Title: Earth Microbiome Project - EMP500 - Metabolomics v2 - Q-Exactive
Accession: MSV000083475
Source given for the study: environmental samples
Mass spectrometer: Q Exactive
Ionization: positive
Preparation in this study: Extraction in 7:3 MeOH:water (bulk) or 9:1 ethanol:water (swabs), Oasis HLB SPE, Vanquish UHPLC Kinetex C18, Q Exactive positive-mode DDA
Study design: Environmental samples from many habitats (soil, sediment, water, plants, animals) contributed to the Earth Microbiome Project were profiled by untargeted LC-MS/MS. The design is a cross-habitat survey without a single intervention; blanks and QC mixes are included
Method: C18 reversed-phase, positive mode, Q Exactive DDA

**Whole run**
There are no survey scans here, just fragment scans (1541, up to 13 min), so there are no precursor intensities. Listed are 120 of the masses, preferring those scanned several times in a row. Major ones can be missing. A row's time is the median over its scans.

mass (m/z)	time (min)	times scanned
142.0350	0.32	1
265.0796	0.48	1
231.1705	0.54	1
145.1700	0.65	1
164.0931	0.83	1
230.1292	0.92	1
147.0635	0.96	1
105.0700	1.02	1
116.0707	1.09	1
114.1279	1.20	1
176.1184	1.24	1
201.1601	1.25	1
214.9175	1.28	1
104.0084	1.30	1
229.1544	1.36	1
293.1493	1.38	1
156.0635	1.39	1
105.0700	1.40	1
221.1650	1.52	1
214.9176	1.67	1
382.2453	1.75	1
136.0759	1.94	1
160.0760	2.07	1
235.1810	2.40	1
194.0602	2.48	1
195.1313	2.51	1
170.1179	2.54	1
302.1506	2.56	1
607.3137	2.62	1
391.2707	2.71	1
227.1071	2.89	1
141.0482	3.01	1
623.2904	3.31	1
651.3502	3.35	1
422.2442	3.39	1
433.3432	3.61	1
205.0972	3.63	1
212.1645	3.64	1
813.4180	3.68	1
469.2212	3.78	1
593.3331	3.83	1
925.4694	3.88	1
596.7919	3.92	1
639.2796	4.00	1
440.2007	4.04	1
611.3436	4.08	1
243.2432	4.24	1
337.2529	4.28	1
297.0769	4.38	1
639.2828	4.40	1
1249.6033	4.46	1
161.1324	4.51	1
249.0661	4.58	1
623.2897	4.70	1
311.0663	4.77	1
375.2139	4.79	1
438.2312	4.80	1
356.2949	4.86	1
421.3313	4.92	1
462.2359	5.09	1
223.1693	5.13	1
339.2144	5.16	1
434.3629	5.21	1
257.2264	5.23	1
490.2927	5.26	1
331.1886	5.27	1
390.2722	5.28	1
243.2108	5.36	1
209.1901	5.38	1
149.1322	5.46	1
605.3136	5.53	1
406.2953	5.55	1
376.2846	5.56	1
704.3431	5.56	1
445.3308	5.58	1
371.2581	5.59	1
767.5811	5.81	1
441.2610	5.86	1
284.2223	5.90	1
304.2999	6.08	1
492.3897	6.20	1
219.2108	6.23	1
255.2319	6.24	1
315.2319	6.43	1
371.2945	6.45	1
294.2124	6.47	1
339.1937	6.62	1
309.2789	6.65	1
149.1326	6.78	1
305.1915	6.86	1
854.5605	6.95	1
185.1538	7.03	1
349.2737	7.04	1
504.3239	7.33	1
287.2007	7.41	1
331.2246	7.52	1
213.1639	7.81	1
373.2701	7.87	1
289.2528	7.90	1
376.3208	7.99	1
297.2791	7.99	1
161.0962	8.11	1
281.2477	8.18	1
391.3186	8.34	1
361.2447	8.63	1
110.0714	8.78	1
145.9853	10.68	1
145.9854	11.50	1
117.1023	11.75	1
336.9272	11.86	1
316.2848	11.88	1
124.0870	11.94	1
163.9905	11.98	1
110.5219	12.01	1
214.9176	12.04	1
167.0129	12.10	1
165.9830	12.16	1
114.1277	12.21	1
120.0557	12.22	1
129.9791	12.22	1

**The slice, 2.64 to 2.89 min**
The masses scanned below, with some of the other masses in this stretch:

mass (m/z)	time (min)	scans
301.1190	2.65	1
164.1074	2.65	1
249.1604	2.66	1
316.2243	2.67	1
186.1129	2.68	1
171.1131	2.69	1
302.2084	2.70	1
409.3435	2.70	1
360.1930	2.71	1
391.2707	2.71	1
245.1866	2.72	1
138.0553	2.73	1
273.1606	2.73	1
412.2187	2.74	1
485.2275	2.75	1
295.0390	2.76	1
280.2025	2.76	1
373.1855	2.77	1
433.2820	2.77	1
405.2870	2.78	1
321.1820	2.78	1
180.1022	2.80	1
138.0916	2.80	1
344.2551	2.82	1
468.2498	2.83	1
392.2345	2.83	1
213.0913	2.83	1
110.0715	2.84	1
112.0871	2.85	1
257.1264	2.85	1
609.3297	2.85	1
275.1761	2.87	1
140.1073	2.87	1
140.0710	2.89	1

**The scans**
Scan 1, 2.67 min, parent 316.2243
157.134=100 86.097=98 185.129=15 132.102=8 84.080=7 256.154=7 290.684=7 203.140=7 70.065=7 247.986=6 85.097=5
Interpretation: Ion C15H30N3O4+, likely [M+H]+ of C15H29N3O4; structure open.
Annotated peaks:
70.065 = C4H8N+
84.080 = C5H10N+
86.097 = C5H12N+
132.102 = C6H14NO2+
157.134 = C8H17N2O+
185.129 = C9H17N2O2+
203.140 = C9H19N2O3+
256.154 = C13H22NO4+ loss of C2H8N2
Structure candidates for C15H29N3O4 [M+H]+, most likely first:
Ala-Ile-Ile, CCC(C)C(NC(=O)C(NC(=O)C(C)N)C(C)CC)C(=O)O 0.08
Ala-Ile-Leu, CCC(C)C(NC(=O)C(C)N)C(=O)NC(CC(C)C)C(=O)O 0.06
Ala-Leu-Ile, CCC(C)C(NC(=O)C(CC(C)C)NC(=O)C(C)N)C(=O)O 0.05
Ala-Leu-Leu, CC(C)CC(NC(=O)C(CC(C)C)NC(=O)C(C)N)C(=O)O 0.03
none of these 0.78

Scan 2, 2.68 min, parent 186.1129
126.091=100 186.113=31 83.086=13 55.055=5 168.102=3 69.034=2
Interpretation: Composition C9H16NO3+; not identified further.
Annotated peaks:
55.055 = C4H7+
83.086 = C6H11+
126.091 = C7H12NO+ loss of C2H4O2
186.113 = precursor

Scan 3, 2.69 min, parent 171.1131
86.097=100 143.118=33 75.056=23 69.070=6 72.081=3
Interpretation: Composition C8H15N2O2+; not identified further.
Annotated peaks:
69.070 = C5H9+
75.056 = C2H7N2O+ loss of C6H8O
86.097 = C5H12N+ loss of C3H3NO2
143.118 = C7H15N2O+ loss of CO

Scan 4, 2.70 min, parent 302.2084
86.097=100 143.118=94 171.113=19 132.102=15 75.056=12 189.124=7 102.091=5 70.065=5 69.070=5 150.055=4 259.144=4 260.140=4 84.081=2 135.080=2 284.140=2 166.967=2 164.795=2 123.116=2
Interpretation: Ion C14H28N3O4+, likely [M+H]+ of C14H27N3O4; structure open.
Annotated peaks:
69.070 = C5H9+
70.065 = C4H8N+
75.056 = C2H7N2O+
86.097 = C5H12N+
102.091 = C5H12NO+
132.102 = C6H14NO2+
143.118 = C7H15N2O+
150.055 = C8H8NO2+
171.113 = C8H15N2O2+
189.124 = C8H17N2O3+
Structure candidates for C14H27N3O4 [M+H]+, most likely first:
Gly-Ile-Ile, CCC(C)C(NC(=O)C(NC(=O)CN)C(C)CC)C(=O)O 0.17
Gly-Leu-Ile, CCC(C)C(NC(=O)C(CC(C)C)NC(=O)CN)C(=O)O 0.05
Gly-Ile-Leu, CCC(C)C(NC(=O)CN)C(=O)NC(CC(C)C)C(=O)O 0.04
none of these 0.74

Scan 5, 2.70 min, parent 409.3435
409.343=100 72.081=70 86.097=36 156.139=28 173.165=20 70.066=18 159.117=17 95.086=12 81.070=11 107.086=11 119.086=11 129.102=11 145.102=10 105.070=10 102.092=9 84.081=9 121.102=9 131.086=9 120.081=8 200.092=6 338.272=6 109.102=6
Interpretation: Fragments with one fitting formula: 173.165 C9H21N2O+, 159.117 C12H15+, 156.139 C9H18NO+, 145.102 C11H13+, 131.086 C10H11+, 129.102 C6H13N2O+, 121.102 C9H13+, 119.086 C9H11+, 107.086 C8H11+, 105.070 C8H9+, 102.092 C5H12NO+, 95.086 C7H11+, 86.097 C5H12N+, 84.081 C5H10N+, 81.070 C6H9+, 72.081 C4H10N+. Formula candidates: C24H45N2O3+ 0.22.

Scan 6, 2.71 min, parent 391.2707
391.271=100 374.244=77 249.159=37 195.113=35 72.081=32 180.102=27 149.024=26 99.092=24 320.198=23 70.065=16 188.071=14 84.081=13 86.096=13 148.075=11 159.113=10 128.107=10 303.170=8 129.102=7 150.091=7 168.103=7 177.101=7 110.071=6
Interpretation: Level 4: C21H34N4O3 | [M+H]+.
Annotated peaks:
70.065 = C4H8N+
72.081 = C4H10N+
84.081 = C5H10N+
86.096 = C5H12N+
99.092 = C5H11N2+
110.071 = C5H8N3+
128.107 = C7H14NO+
129.102 = C6H13N2O+
148.075 = C9H10NO+
149.024 = C8H5O3+
150.091 = C9H12NO+
159.113 = C7H15N2O2+
168.103 = C9H14NO2+
180.102 = C10H14NO2+
188.071 = C11H10NO2+
195.113 = C10H15N2O2+
249.159 = C14H21N2O2+
303.170 = C17H23N2O3+ loss of C4H12N2
374.244 = C21H32N3O3+ loss of NH3
391.271 = precursor

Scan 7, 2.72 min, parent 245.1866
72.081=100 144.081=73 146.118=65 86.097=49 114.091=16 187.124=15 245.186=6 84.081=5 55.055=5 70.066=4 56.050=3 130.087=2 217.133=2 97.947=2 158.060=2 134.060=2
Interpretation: Ion C12H25N2O3+, likely [M+H]+ of C12H24N2O3; structure open.
Annotated peaks:
55.055 = C4H7+
70.066 = C4H8N+
72.081 = C4H10N+
84.081 = C5H10N+
86.097 = C5H12N+
114.091 = C6H12NO+
146.118 = C7H16NO2+ loss of C5H9NO
245.186 = precursor

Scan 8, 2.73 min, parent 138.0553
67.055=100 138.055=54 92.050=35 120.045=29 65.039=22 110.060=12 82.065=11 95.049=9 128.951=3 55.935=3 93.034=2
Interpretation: Composition C7H8NO2+; not identified further.
Annotated peaks:
65.039 = C5H5+ loss of C2H3NO2
67.055 = C5H7+ loss of C2HNO2
82.065 = C5H8N+ loss of C2O2
92.050 = C6H6N+ loss of CH2O2
95.049 = C6H7O+ loss of HNCO
110.060 = C6H8NO+ loss of CO
120.045 = C7H6NO+ loss of H2O
138.055 = precursor

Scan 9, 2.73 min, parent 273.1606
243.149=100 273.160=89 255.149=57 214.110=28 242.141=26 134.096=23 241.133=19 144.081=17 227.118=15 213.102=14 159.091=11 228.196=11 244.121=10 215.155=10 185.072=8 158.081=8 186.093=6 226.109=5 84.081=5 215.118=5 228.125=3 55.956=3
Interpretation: Ion C16H21N2O2+, likely [M+H]+ of C16H20N2O2; structure open. A better scan would help confirm this.
Annotated peaks:
84.081 = C5H10N+
134.096 = C9H12N+
144.081 = C10H10N+
159.091 = C10H11N2+
185.072 = C11H9N2O+ loss of C5H12O
213.102 = C13H13N2O+ loss of C3H8O
214.110 = C13H14N2O+•
215.118 = C13H15N2O+ loss of C3H6O
215.155 = C14H19N2+ loss of C2H2O2
227.118 = C14H15N2O+ loss of C2H6O
241.133 = C15H17N2O+ loss of CH4O
242.141 = C15H18N2O+•
243.149 = C15H19N2O+ loss of CH2O
255.149 = C16H19N2O+ loss of H2O
273.160 = precursor

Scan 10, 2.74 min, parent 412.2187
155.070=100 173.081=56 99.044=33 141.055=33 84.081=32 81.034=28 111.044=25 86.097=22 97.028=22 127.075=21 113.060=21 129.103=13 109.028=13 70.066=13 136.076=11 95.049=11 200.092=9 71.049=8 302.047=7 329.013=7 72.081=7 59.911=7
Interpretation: Composition C17H34NO10+; not identified further.
Annotated peaks:
71.049 = C4H7O+
81.034 = C5H5O+
95.049 = C6H7O+
97.028 = C5H5O2+
99.044 = C5H7O2+
109.028 = C6H5O2+
111.044 = C6H7O2+
113.060 = C6H9O2+
127.075 = C7H11O2+
141.055 = C7H9O3+
155.070 = C8H11O3+
173.081 = C8H13O4+
200.092 = C9H14NO4+

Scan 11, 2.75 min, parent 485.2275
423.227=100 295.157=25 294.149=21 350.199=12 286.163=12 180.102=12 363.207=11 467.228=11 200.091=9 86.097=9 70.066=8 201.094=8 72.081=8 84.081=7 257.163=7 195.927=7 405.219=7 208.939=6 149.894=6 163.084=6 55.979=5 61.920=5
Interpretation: Best ion formula, uncertain: C26H33N2O7+.
Annotated peaks:
70.066 = C4H8N+
72.081 = C4H10N+
84.081 = C5H10N+
86.097 = C5H12N+
180.102 = C10H14NO2+
200.091 = C9H14NO4+
294.149 = C19H20NO2+
295.157 = C19H21NO2+•
350.199 = C22H26N2O2+•
363.207 = C23H27N2O2+
423.227 = C25H31N2O4+ loss of CH2O3

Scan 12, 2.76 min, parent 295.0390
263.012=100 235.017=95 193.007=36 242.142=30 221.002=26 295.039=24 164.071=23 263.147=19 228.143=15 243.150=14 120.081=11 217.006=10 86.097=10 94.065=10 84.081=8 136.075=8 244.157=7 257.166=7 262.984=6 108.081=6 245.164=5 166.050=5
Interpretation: Precursor loses CH4O to 263.012, C2H4O2 to 235.017. Fragments with one fitting formula: 136.075 C8H10NO+, 120.081 C8H10N+, 94.065 C6H8N+, 86.097 C5H12N+, 84.081 C5H10N+.

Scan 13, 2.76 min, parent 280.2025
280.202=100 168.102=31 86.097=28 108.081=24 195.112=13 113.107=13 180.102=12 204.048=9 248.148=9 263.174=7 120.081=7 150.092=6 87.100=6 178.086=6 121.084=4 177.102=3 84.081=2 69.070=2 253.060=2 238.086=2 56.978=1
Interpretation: Formula candidates: C15H26N3O2+ 0.84. The first would be C15H25N3O2 as [M+H]+. If C15H26N3O2+: peaks explained: 195.112 C10H15N2O2+, 180.102 C10H14NO2+, 178.086 C10H12NO2+, 177.102 C10H13N2O+, 168.102 C9H14NO2+, 150.092 C9H12NO+, 120.081 C8H10N+, 113.107 C6H13N2+, 108.081 C7H10N+, 86.097 C5H12N+, 84.081 C5H10N+, 69.070 C5H9+.

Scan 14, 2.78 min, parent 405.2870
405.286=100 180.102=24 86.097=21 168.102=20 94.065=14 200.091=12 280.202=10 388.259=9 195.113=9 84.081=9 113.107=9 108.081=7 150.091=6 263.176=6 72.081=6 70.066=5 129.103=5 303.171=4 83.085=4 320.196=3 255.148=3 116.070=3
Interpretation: Best ion formula, uncertain: C22H37N4O3+.
Annotated peaks:
70.066 = C4H8N+
72.081 = C4H10N+
83.085 = C6H11+
84.081 = C5H10N+
86.097 = C5H12N+
94.065 = C6H8N+
108.081 = C7H10N+
113.107 = C6H13N2+
116.070 = C5H10NO2+
129.103 = C6H13N2O+
150.091 = C9H12NO+
168.102 = C9H14NO2+
180.102 = C10H14NO2+
195.113 = C10H15N2O2+
200.091 = C7H12N4O3+•
263.176 = C15H23N2O2+
280.202 = C15H26N3O2+
303.171 = C17H23N2O3+
320.196 = C17H26N3O3+ loss of C5H11N
388.259 = C22H34N3O3+ loss of NH3
405.286 = precursor

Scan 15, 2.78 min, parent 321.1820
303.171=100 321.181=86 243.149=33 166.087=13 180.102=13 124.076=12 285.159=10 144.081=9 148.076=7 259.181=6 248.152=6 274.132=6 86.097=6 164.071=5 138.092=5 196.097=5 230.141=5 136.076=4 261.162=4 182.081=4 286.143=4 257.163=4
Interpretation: Precursor loses H2O to 303.171. Formula candidates: C17H25N2O4+ 0.74. The first would be C17H24N2O4 as [M+H]+. If C17H25N2O4+: assigned ions: 303.171 C17H23N2O3+, 259.181 C16H23N2O+, 243.149 C15H19N2O+, 196.097 C10H14NO3+, 180.102 C10H14NO2+, 166.087 C9H12NO2+, 164.071 C9H10NO2+, 148.076 C9H10NO+, 144.081 C10H10N+, 138.092 C8H12NO+, 136.076 C8H10NO+, 124.076 C7H10NO+, 86.097 C5H12N+.

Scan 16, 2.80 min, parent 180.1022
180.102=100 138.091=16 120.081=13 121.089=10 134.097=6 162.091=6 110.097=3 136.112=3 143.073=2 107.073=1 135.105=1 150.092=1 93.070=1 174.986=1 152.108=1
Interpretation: Composition C10H14NO2+; not identified further.
Annotated peaks:
110.097 = C7H12N+ loss of C3H2O2
120.081 = C8H10N+ loss of C2H4O2
121.089 = C8H11N+•
134.097 = C9H12N+ loss of CH2O2
136.112 = C9H14N+ loss of CO2
138.091 = C8H12NO+ loss of C2H2O
143.073 = C10H9N+•
150.092 = C9H12NO+ loss of CH2O
162.091 = C10H12NO+ loss of H2O
180.102 = precursor

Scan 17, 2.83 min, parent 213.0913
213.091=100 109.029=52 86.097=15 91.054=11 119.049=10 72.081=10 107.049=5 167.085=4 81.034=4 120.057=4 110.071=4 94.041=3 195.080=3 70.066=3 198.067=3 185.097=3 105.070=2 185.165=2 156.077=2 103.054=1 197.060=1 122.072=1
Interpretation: Level 4: C14H13O2+.
Annotated peaks:
81.034 = C5H5O+
91.054 = C7H7+
105.070 = C8H9+
107.049 = C7H7O+
109.029 = C6H5O2+
119.049 = C8H7O+ loss of C6H6O
185.097 = C13H13O+ loss of CO
195.080 = C14H11O+ loss of H2O
213.091 = precursor

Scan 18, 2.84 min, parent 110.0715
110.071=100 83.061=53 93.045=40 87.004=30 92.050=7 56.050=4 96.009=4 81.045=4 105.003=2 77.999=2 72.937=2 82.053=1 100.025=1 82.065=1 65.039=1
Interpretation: Ion C5H8N3+, likely [M+H]+ of C5H7N3; structure open.
Annotated peaks:
56.050 = C3H6N+ loss of C2H2N2
81.045 = C4H5N2+ loss of CH3N
83.061 = C4H7N2+ loss of HCN
93.045 = C5H5N2+ loss of NH3
110.071 = precursor
Structure candidates for C5H7N3 [M+H]+, most likely first:
3,4-diaminopyridine, N=c1cc[nH]cc1N 0.10
3-methylpyrazin-2-amine, Cc1nccnc1N 0.04
none of these 0.86

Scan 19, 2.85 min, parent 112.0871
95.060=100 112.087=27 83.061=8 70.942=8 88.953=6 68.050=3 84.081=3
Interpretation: [M+H]+ of C5H9N3, probably Histamine, NCCc1c[nH]cn1.
Annotated peaks:
83.061 = C4H7N2+ loss of CH3N
95.060 = C5H7N2+ loss of NH3
112.087 = precursor
Structure candidates for C5H9N3 [M+H]+, most likely first:
Histamine, NCCc1c[nH]cn1 0.88
none of these 0.12

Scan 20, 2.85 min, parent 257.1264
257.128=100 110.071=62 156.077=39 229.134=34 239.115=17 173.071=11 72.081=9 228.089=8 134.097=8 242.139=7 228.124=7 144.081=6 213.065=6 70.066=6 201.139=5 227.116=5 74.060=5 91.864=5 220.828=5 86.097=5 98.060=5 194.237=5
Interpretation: Precursor loses H2O to 239.115. Fragments with one fitting formula: 156.077 C6H10N3O2+, 144.081 C10H10N+, 134.097 C9H12N+, 110.071 C5H8N3+, 98.060 C5H8NO+, 86.097 C5H12N+, 74.060 C3H8NO+, 72.081 C4H10N+, 70.066 C4H8N+.

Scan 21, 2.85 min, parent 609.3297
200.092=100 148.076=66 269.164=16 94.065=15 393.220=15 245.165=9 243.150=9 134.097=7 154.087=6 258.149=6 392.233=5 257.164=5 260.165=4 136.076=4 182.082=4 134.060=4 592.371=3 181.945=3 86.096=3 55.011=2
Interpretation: Fragments with one fitting formula: 134.097 C9H12N+, 94.065 C6H8N+.

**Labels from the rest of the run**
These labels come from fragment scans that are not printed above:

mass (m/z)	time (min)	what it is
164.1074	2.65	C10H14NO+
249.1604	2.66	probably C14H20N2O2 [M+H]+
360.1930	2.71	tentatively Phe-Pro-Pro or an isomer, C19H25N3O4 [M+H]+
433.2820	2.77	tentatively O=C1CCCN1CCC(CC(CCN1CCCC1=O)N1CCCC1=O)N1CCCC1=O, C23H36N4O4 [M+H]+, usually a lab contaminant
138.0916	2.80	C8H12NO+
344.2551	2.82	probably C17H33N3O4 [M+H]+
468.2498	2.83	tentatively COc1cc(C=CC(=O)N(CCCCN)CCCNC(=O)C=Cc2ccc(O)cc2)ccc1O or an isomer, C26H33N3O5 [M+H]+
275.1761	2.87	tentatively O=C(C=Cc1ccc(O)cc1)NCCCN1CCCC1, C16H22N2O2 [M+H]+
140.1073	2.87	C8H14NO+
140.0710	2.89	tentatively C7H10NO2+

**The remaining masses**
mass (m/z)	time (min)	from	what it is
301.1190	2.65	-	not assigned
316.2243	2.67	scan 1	probably C15H29N3O4 [M+H]+
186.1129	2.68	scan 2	C9H16NO3+
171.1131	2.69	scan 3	C8H15N2O2+
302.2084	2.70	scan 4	probably C14H27N3O4 [M+H]+
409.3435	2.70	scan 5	not assigned
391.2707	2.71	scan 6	probably C21H34N4O3 [M+H]+
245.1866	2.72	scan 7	probably C12H24N2O3 [M+H]+
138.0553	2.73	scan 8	C7H8NO2+
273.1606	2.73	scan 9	probably C16H20N2O2 [M+H]+
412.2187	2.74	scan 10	C17H34NO10+
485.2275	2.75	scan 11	tentatively C26H33N2O7+
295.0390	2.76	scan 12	not assigned
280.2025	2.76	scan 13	not assigned
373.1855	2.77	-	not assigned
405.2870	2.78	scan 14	tentatively C22H37N4O3+
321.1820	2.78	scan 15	not assigned
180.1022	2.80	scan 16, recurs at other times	C10H14NO2+ (perhaps background, or a peak's tail)
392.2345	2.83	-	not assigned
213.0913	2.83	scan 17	C14H13O2+
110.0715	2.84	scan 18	probably C5H7N3 [M+H]+
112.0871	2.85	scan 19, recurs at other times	likely Histamine, C5H9N3 [M+H]+ (perhaps background, or a peak's tail)
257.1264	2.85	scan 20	not assigned
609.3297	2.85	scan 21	not assigned